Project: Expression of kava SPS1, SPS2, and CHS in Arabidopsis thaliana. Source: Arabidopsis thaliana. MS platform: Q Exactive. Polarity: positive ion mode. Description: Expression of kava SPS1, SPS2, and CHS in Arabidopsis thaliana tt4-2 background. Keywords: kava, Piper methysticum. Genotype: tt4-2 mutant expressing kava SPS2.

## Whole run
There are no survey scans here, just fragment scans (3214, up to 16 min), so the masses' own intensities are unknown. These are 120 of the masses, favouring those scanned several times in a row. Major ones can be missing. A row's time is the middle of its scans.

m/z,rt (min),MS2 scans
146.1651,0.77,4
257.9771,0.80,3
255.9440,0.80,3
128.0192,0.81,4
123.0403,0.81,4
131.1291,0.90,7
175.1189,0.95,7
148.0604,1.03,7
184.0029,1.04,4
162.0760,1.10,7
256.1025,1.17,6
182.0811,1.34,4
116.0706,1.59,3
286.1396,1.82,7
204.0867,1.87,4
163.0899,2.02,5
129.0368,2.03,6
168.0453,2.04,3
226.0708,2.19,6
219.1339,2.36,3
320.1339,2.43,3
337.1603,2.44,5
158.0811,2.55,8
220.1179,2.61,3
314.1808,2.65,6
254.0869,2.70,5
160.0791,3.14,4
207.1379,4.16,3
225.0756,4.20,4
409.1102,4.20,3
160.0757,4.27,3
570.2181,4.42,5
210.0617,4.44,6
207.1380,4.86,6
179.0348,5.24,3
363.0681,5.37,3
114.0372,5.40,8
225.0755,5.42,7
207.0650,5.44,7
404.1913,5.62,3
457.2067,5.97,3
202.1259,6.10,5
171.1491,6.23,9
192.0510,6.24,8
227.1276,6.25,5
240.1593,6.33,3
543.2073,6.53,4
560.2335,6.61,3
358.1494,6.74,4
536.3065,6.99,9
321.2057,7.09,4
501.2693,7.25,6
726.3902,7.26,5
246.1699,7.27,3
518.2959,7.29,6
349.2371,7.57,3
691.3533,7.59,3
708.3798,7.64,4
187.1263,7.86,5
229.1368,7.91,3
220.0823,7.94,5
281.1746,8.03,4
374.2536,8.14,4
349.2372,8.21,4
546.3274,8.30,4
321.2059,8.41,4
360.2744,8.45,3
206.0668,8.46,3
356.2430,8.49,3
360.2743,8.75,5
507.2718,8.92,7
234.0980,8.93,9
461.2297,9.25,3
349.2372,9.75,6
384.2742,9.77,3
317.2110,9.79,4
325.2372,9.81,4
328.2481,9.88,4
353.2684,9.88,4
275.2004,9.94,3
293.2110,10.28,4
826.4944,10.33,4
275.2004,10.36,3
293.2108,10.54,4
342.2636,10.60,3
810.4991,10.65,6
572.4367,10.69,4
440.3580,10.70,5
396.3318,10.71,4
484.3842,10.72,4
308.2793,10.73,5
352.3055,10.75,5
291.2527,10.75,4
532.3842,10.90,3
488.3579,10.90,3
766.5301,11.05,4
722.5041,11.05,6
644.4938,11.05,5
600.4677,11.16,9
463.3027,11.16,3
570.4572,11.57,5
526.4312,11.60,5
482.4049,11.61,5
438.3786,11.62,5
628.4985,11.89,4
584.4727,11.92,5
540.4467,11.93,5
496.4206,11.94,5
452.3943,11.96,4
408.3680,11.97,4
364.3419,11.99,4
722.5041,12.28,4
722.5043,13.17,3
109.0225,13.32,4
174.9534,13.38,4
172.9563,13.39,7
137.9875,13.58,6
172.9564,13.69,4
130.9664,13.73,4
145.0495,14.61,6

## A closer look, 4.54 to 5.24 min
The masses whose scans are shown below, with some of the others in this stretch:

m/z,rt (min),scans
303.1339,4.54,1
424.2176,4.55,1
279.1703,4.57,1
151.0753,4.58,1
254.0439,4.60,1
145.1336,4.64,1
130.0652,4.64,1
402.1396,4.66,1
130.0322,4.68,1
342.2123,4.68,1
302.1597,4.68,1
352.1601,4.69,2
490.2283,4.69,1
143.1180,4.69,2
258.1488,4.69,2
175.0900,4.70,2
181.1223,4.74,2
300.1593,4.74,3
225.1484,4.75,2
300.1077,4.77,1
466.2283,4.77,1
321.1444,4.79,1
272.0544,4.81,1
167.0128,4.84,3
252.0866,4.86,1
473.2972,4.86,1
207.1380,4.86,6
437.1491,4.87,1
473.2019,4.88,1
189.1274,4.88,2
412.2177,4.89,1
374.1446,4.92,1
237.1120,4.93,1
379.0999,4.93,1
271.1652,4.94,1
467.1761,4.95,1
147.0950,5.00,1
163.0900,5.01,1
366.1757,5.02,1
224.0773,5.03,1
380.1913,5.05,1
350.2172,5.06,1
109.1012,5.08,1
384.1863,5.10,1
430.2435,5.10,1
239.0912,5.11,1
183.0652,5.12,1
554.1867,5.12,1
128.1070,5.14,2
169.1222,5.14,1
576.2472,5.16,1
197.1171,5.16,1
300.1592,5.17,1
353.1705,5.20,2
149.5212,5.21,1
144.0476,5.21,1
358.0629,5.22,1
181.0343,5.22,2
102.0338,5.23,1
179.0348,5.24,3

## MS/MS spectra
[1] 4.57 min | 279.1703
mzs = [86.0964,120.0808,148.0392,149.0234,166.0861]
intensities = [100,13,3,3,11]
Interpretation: Tentatively H-Leu-Phe-OH, CC(C)CC(N)C(=O)NC(Cc1ccccc1)C(=O)O or a related isomer (C15H22N2O3, [M+H]+). Confidence 0.52. Class: Carboxylic acids and derivatives.
Peaks:
m/z 86.0964 C5H12N+
m/z 120.0808 C8H10N+
m/z 166.0861 C9H12NO2+

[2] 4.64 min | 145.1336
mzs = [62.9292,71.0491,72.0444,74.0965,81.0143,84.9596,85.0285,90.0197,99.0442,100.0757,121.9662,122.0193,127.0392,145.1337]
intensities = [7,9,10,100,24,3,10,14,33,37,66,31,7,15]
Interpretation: Ion C7H17N2O+, likely [M+H]+ of C7H16N2O; structure open. Some main peaks are unassigned, so the spectrum may be mixed.

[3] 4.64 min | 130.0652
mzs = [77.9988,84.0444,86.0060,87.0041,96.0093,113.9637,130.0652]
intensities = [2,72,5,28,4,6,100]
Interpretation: Ion formula C9H8N+; adduct and structure open. Possibly formed in the source.

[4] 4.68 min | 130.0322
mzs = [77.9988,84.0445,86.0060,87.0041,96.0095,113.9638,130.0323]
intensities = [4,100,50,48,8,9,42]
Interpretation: Tentative composition C5H8NOS+. Possibly formed in the source. Confidence 0.66.
Peaks:
m/z 84.0445 C4H6NO+
m/z 86.0060 C3H4NS+
m/z 130.0323 precursor

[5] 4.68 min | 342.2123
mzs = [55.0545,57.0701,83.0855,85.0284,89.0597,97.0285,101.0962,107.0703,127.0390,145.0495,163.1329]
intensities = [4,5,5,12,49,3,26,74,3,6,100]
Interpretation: Likely CCCCOCCOCCOC1OC(CO)C(O)C(O)C1O or a close isomer (C14H28O8, [M+NH4]+). Confidence 0.74. Class: Organooxygen compounds.
Peaks:
m/z 55.0545 C4H7+
m/z 57.0701 C4H9+
m/z 83.0855 C6H11+
m/z 85.0284 C4H5O2+
m/z 89.0597 C4H9O2+
m/z 101.0962 C6H13O+
m/z 107.0703 C4H11O3+
m/z 145.0495 C6H9O4+
m/z 163.1329 C8H19O3+

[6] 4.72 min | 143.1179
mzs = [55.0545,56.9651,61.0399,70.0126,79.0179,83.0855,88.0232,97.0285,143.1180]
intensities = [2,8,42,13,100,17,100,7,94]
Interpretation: Ion formula C7H15N2O+; adduct and structure open. This scan alone may not settle the call. Some main peaks are unassigned, so the spectrum may be mixed.

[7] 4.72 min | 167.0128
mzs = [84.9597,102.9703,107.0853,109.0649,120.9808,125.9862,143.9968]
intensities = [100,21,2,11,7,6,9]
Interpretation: Reads as inorganic or metal-containing ion. Confidence 0.80.

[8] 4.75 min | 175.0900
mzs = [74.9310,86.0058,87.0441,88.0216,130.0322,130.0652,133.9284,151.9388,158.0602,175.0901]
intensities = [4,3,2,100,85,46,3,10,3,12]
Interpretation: [M+H]+ of C7H14N2OS; best candidate, uncertain: N,N-dimethylmorpholine-4-carbothioamide, CN(C)C(=S)N1CCOCC1. Confidence 0.56.
Structure candidates for C7H14N2OS [M+H]+, most likely first:
N,N-dimethylmorpholine-4-carbothioamide, CN(C)C(=S)N1CCOCC1 0.56
other 0.44
Peaks:
m/z 88.0216 C3H6NS+
m/z 130.0322 C5H8NOS+
m/z 175.0901 precursor

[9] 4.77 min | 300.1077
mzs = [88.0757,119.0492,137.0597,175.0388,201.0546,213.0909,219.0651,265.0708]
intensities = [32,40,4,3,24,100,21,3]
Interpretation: Tentative composition C13H18NO7+. Confidence 0.82.
Peaks:
m/z 119.0492 C8H7O+
m/z 137.0597 C8H9O2+
m/z 201.0546 C12H9O3+
m/z 219.0651 C12H11O4+

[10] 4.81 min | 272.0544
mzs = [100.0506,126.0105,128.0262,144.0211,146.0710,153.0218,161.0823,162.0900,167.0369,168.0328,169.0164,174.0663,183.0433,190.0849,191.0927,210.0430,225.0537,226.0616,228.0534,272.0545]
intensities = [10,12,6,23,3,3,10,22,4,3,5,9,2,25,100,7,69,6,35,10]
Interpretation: Ion C9H11ClN5O3+, likely [M+H]+ of C9H10ClN5O3; structure open. Confidence 0.99.
Structure candidates for C9H10ClN5O3 [M+H]+, most likely first:
O=[N+]([O-])NC1=NCC(O)N1Cc1ccc(Cl)nc1 0.25
O=[N+]([O-])N=C1NCOCN1Cc1ccc(Cl)nc1 0.08
O=[N+]([O-])N=C1NCOC(Cc2ccc(Cl)nc2)N1 0.06
O=[N+]([O-])N=C1NOCCN1Cc1ccc(Cl)nc1 0.04
other 0.57
Peaks:
m/z 100.0506 C3H6N3O+
m/z 126.0105 C6H5ClN+
m/z 128.0262 C6H7ClN+
m/z 144.0211 C6H7ClNO+
m/z 161.0823 C8H9N4+
m/z 162.0900 C8H10N4+•
m/z 167.0369 C8H8ClN2+
m/z 169.0164 C7H6ClN2O+
m/z 174.0663 C9H8N3O+
m/z 190.0849 C9H10N4O+•
m/z 191.0927 C9H11N4O+
m/z 272.0545 precursor

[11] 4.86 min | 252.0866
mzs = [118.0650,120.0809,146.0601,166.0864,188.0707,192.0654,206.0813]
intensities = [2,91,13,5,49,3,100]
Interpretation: Likely n-carboxyacetyl-d-phenylalanine, O=C(O)CC(=O)NC(Cc1ccccc1)C(=O)O (C12H13NO5, [M+H]+). Confidence 0.75. Class: Carboxylic acids and derivatives.
Structure candidates for C12H13NO5 [M+H]+, most likely first:
n-carboxyacetyl-d-phenylalanine, O=C(O)CC(=O)NC(Cc1ccccc1)C(=O)O 0.75
other 0.25
Peaks:
m/z 120.0809 C8H10N+ phenylalanine immonium
m/z 146.0601 C9H8NO+
m/z 166.0864 C9H12NO2+ (*NC(Cc1ccccc1)C(=O)O)
m/z 188.0707 C11H10NO2+
m/z 206.0813 C11H12NO3+

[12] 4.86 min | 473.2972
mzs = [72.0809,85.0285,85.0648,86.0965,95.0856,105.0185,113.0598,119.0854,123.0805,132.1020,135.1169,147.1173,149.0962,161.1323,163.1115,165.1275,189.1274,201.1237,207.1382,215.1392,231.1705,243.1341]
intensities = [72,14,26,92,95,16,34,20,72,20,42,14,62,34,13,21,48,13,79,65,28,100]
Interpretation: Ion C22H41N4O7+, likely [M+H]+ of C22H40N4O7; structure open. This scan alone may not settle the call. Confidence 0.90.
Peaks:
m/z 72.0809 C4H10N+
m/z 85.0285 C4H5O2+
m/z 85.0648 C5H9O+
m/z 86.0965 C5H12N+
m/z 95.0856 C7H11+
m/z 105.0185 C3H5O4+
m/z 113.0598 C6H9O2+
m/z 119.0854 C9H11+
m/z 123.0805 C8H11O+
m/z 132.1020 C6H14NO2+
m/z 135.1169 C10H15+
m/z 147.1173 C11H15+
m/z 149.0962 C10H13O+
m/z 161.1323 C12H17+
m/z 163.1115 C11H15O+
m/z 165.1275 C11H17O+
m/z 189.1274 C13H17O+
m/z 201.1237 C9H17N2O3+
m/z 207.1382 C13H19O2+
m/z 215.1392 C10H19N2O3+
m/z 231.1705 C11H23N2O3+
m/z 243.1341 C11H19N2O4+

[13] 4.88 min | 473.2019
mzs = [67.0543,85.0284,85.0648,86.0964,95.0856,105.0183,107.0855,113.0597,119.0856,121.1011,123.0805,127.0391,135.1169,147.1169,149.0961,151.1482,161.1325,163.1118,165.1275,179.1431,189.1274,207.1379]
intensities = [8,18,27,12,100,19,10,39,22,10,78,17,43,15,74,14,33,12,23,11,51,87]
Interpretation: Losses from the precursor: C12H20O10 to 149.0961. Fragments with one fitting formula: 165.1275 C11H17O+, 163.1118 C11H15O+, 161.1325 C12H17+, 151.1482 C11H19+, 149.0961 C10H13O+, 147.1169 C11H15+, 135.1169 C10H15+, 127.0391 C6H7O3+, 123.0805 C8H11O+, 121.1011 C9H13+, 119.0856 C9H11+, 113.0597 C6H9O2+, 107.0855 C8H11+, 105.0183 C3H5O4+, 95.0856 C7H11+, 86.0964 C5H12N+, 85.0648 C5H9O+, 85.0284 C4H5O2+, 67.0543 C5H7+.

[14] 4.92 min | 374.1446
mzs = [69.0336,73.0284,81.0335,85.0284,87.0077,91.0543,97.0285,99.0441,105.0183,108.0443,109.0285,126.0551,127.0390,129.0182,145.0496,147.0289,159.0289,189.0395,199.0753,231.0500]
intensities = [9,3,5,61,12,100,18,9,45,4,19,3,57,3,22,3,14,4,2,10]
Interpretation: Tentatively O=C(O)CC(=O)OCC1OC(OCc2ccccc2)C(O)C(O)C1O or a related isomer (C16H20O9, [M+NH4]+). Confidence 0.56. Class: Organooxygen compounds.
Peaks:
m/z 69.0336 C4H5O+
m/z 81.0335 C5H5O+
m/z 85.0284 C4H5O2+
m/z 87.0077 C3H3O3+
m/z 91.0543 C7H7+
m/z 97.0285 C5H5O2+
m/z 99.0441 C5H7O2+
m/z 105.0183 C3H5O4+
m/z 109.0285 C6H5O2+
m/z 127.0390 C6H7O3+
m/z 145.0496 C6H9O4+
m/z 159.0289 C6H7O5+
m/z 189.0395 C7H9O6+
m/z 231.0500 C9H11O7+

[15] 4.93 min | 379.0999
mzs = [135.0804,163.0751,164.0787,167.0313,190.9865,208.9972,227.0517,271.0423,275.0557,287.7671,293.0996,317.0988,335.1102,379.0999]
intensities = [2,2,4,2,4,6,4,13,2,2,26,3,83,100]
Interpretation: Appears at about the same time as scan 14, and the two masses fit one molecule, C16H20O9, as [M+NH4]+ there and [M+Na]+ here. Tentatively O=C(O)CC(=O)OCC1OC(OCc2ccccc2)C(O)C(O)C1O or a related isomer (C16H20O9, [M+Na]+). Confidence 0.52. Class: Organooxygen compounds.
Peaks:
m/z 227.0517 C8H12NaO6+
m/z 271.0423 C9H12NaO8+
m/z 293.0996 C13H18NaO6+
m/z 335.1102 C15H20NaO7+
m/z 379.0999 precursor

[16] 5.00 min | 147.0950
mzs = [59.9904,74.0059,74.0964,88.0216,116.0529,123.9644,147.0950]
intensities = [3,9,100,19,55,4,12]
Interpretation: Likely 1,1-diethyl-3-methylthiourea, CCN(CC)C(=S)NC (C6H14N2S, [M+H]+). Confidence 0.73. Class: Thioureas.
Structure candidates for C6H14N2S [M+H]+, most likely first:
1,1-diethyl-3-methylthiourea, CCN(CC)C(=S)NC 0.73
other 0.27
Peaks:
m/z 74.0059 C2H4NS+
m/z 74.0964 C4H12N+ (*N(CC)CC)
m/z 88.0216 C3H6NS+
m/z 116.0529 C5H10NS+
m/z 147.0950 precursor

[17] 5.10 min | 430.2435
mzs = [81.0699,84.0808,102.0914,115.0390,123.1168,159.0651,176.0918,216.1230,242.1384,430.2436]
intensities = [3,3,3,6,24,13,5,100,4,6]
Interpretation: Ion formula C21H36NO8+; adduct and structure open. Confidence 0.99. Class: Carboxylic acids and derivatives.
Peaks:
m/z 115.0390 C5H7O3+
m/z 123.1168 C9H15+
m/z 159.0651 C7H11O4+
m/z 176.0918 C7H14NO4+
m/z 216.1230 C10H18NO4+
m/z 242.1384 C12H20NO4+
m/z 430.2436 precursor

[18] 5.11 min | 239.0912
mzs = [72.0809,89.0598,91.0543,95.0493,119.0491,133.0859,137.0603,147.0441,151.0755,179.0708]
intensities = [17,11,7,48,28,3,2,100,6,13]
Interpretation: Ion formula C12H15O5+; adduct and structure open. Confidence 1.00.
Peaks:
m/z 89.0598 C4H9O2+
m/z 91.0543 C7H7+
m/z 95.0493 C6H7O+
m/z 119.0491 C8H7O+
m/z 147.0441 C9H7O2+
m/z 151.0755 C9H11O2+
m/z 179.0708 C10H11O3+

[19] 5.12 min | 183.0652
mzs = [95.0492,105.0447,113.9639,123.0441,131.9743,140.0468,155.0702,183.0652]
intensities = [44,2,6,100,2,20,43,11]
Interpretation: Neutral formula C9H10O4 ([M+H]+); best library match Syringaldehyde, SMILES c1(OC)cc(C=O)cc(OC)c1O. Belongs to Phenols.
Peaks:
m/z 95.0492 C6H7O+
m/z 123.0441 C7H7O2+
m/z 140.0468 C7H8O3+•
m/z 155.0702 C8H11O3+
m/z 183.0652 precursor

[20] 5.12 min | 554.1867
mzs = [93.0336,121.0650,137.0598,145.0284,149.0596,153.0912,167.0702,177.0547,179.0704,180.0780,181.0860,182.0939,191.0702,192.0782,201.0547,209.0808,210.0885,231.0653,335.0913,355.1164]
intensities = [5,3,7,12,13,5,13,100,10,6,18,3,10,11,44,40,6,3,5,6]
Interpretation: Ion formula C25H32NO13+; adduct and structure open. Confidence 1.00.
Peaks:
m/z 93.0336 C6H5O+
m/z 137.0598 C8H9O2+
m/z 145.0284 C9H5O2+
m/z 149.0596 C9H9O2+
m/z 153.0912 C9H13O2+
m/z 167.0702 C9H11O3+
m/z 177.0547 C10H9O3+
m/z 179.0704 C10H11O3+
m/z 181.0860 C10H13O3+
m/z 191.0702 C11H11O3+
m/z 192.0782 C11H12O3+•
m/z 201.0547 C12H9O3+
m/z 209.0808 C11H13O4+

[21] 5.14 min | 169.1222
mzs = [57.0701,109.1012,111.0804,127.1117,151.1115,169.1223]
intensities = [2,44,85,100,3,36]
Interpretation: Ion formula C10H17O2+; adduct and structure open. Confidence 1.00.
Peaks:
m/z 109.1012 C8H13+
m/z 111.0804 C7H11O+
m/z 127.1117 C8H15O+
m/z 169.1223 precursor

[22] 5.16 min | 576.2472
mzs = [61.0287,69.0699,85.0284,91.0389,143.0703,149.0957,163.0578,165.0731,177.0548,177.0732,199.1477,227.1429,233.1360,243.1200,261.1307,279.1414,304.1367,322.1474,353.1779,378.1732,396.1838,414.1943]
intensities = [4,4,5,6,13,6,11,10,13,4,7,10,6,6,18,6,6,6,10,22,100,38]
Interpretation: Ion formula C26H42NO11S+; adduct and structure open. Confidence 0.93.
Peaks:
m/z 61.0287 C2H5O2+
m/z 69.0699 C5H9+
m/z 85.0284 C4H5O2+
m/z 91.0389 C3H7O3+
m/z 143.0703 C7H11O3+
m/z 149.0957 C10H13O+
m/z 163.0578 C10H11S+
m/z 165.0731 C10H13S+
m/z 177.0548 C10H9O3+
m/z 177.0732 C11H13S+
m/z 199.1477 C15H19+
m/z 227.1429 C16H19O+
m/z 233.1360 C15H21S+
m/z 243.1200 C16H19S+
m/z 261.1307 C16H21OS+
m/z 279.1414 C16H23O2S+
m/z 304.1367 C17H22NO2S+
m/z 322.1474 C17H24NO3S+
m/z 353.1779 C19H29O4S+
m/z 378.1732 C20H28NO4S+
m/z 396.1838 C20H30NO5S+
m/z 414.1943 C20H32NO6S+

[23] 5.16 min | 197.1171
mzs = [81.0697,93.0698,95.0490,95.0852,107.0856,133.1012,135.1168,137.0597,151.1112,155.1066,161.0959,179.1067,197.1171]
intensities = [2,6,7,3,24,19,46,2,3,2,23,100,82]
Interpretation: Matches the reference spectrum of Loliolide. Formula C11H16O3, ion [M+H]+, structure C12(C)CC(O)CC(C)(C)C1=CC(=O)O2. (Organoheterocyclic compounds / Benzofurans).
Peaks:
m/z 81.0697 C6H9+
m/z 93.0698 C7H9+
m/z 95.0490 C6H7O+
m/z 95.0852 C7H11+
m/z 107.0856 C8H11+
m/z 133.1012 C10H13+
m/z 135.1168 C10H15+
m/z 137.0597 C8H9O2+
m/z 151.1112 C10H15O+
m/z 161.0959 C11H13O+
m/z 179.1067 C11H15O2+
m/z 197.1171 precursor

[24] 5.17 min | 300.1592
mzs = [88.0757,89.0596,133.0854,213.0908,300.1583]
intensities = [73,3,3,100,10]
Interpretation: Ion C18H22NO3+, likely [M+H]+ of C18H21NO3; structure open. Confidence 0.99.
Peaks:
m/z 88.0757 C4H10NO+
m/z 213.0908 C14H13O2+
m/z 300.1583 precursor

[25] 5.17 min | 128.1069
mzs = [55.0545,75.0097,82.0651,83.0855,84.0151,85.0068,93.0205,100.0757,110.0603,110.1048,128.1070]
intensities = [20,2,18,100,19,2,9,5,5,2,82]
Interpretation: Ion formula C7H14NO+; adduct and structure open. Confidence 1.00.
Structure candidates for C7H13NO [M+H]+, most likely first:
N-Cyclohexylformamide, O=CNC1CCCCC1 0.38
Cyclohexanecarboxamide, NC(=O)C1CCCCC1 0.06
other 0.56
Peaks:
m/z 55.0545 C4H7+
m/z 82.0651 C5H8N+
m/z 83.0855 C6H11+
m/z 100.0757 C5H10NO+
m/z 128.1070 precursor

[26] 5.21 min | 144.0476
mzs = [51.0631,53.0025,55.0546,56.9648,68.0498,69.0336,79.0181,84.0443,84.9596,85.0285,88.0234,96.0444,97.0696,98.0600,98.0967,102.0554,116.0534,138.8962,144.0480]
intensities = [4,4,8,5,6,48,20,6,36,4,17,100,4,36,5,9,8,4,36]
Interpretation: Ion formula C6H10NOS+; adduct and structure open. Confidence 1.00.
Peaks:
m/z 55.0546 C4H7+
m/z 68.0498 C4H6N+
m/z 69.0336 C4H5O+
m/z 79.0181 C5H3O+
m/z 84.0443 C4H6NO+
m/z 96.0444 C5H6NO+
m/z 98.0600 C5H8NO+
m/z 116.0534 C5H10NS+
m/z 144.0480 precursor

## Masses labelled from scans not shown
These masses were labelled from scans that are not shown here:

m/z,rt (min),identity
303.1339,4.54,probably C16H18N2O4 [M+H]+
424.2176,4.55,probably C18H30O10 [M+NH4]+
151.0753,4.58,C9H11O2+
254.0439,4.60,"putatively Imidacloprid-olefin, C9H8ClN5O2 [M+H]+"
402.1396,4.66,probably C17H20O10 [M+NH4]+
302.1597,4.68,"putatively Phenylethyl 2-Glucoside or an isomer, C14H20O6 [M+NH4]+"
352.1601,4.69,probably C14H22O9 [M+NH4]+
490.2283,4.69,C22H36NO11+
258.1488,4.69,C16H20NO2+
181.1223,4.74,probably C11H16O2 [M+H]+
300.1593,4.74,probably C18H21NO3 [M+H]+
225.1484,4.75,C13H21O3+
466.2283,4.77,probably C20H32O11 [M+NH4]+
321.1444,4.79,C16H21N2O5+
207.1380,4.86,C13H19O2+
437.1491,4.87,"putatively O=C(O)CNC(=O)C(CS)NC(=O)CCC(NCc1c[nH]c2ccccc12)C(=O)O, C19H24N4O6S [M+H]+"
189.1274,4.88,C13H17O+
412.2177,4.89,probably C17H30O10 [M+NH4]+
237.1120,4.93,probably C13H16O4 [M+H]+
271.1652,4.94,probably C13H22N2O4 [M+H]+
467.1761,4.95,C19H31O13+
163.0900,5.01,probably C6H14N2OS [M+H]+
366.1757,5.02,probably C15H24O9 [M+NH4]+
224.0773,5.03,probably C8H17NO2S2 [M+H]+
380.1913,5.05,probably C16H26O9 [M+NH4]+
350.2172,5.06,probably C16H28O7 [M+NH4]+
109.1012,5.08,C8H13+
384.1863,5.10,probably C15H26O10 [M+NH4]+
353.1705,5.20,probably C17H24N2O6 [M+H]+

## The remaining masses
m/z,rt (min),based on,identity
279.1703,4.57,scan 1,"tentatively H-Leu-Phe-OH or an isomer, C15H22N2O3 [M+H]+"
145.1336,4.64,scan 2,probably C7H16N2O [M+H]+ (the spectrum may be mixed)
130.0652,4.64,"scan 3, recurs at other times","probably C9H8N+ (perhaps background, or a peak's tail)"
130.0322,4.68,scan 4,tentatively C5H8NOS+
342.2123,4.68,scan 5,"likely CCCCOCCOCCOC1OC(CO)C(O)C(O)C1O or an isomer, C14H28O8 [M+NH4]+, usually a lab contaminant"
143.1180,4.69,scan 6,probably C7H15N2O+ (the spectrum may be mixed)
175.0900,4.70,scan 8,"tentatively N,N-dimethylmorpholine-4-carbothioamide, C7H14N2OS [M+H]+"
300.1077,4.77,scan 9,tentatively C13H18NO7+
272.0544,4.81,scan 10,probably C9H10ClN5O3 [M+H]+
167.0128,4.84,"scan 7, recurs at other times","probably an inorganic or metal-containing ion (perhaps background, or a peak's tail)"
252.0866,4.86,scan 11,"likely n-carboxyacetyl-d-phenylalanine, C12H13NO5 [M+H]+"
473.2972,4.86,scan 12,probably C22H40N4O7 [M+H]+
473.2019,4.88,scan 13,not assigned
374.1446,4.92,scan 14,"tentatively O=C(O)CC(=O)OCC1OC(OCc2ccccc2)C(O)C(O)C1O or an isomer, C16H20O9 [M+NH4]+"
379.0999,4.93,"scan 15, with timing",probably [M+Na]+ of the molecule that gives 374.1446 (tentatively O=C(O)CC(=O)OCC1OC(OCc2ccccc2)C(O)C(O)C1O or an isomer)
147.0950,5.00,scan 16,"likely 1,1-diethyl-3-methylthiourea, C6H14N2S [M+H]+"
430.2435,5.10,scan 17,C21H36NO8+
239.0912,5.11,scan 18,C12H15O5+
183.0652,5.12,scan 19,"putatively Syringaldehyde, C9H10O4 [M+H]+"
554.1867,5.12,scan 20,C25H32NO13+
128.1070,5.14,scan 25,C7H14NO+
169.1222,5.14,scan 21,C10H17O2+
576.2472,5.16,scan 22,C26H42NO11S+
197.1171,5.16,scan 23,"putatively Loliolide, C11H16O3 [M+H]+"
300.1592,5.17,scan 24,probably C18H21NO3 [M+H]+
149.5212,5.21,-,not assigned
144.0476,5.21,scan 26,C6H10NOS+
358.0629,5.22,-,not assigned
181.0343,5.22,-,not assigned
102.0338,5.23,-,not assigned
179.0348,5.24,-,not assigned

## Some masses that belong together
- At 4.92 min, 2 masses probably come from one molecule, tentatively O=C(O)CC(=O)OCC1OC(OCc2ccccc2)C(O)C(O)C1O or an isomer (C16H20O9): 374.1446 [M+NH4]+ and 379.0999 [M+Na]+.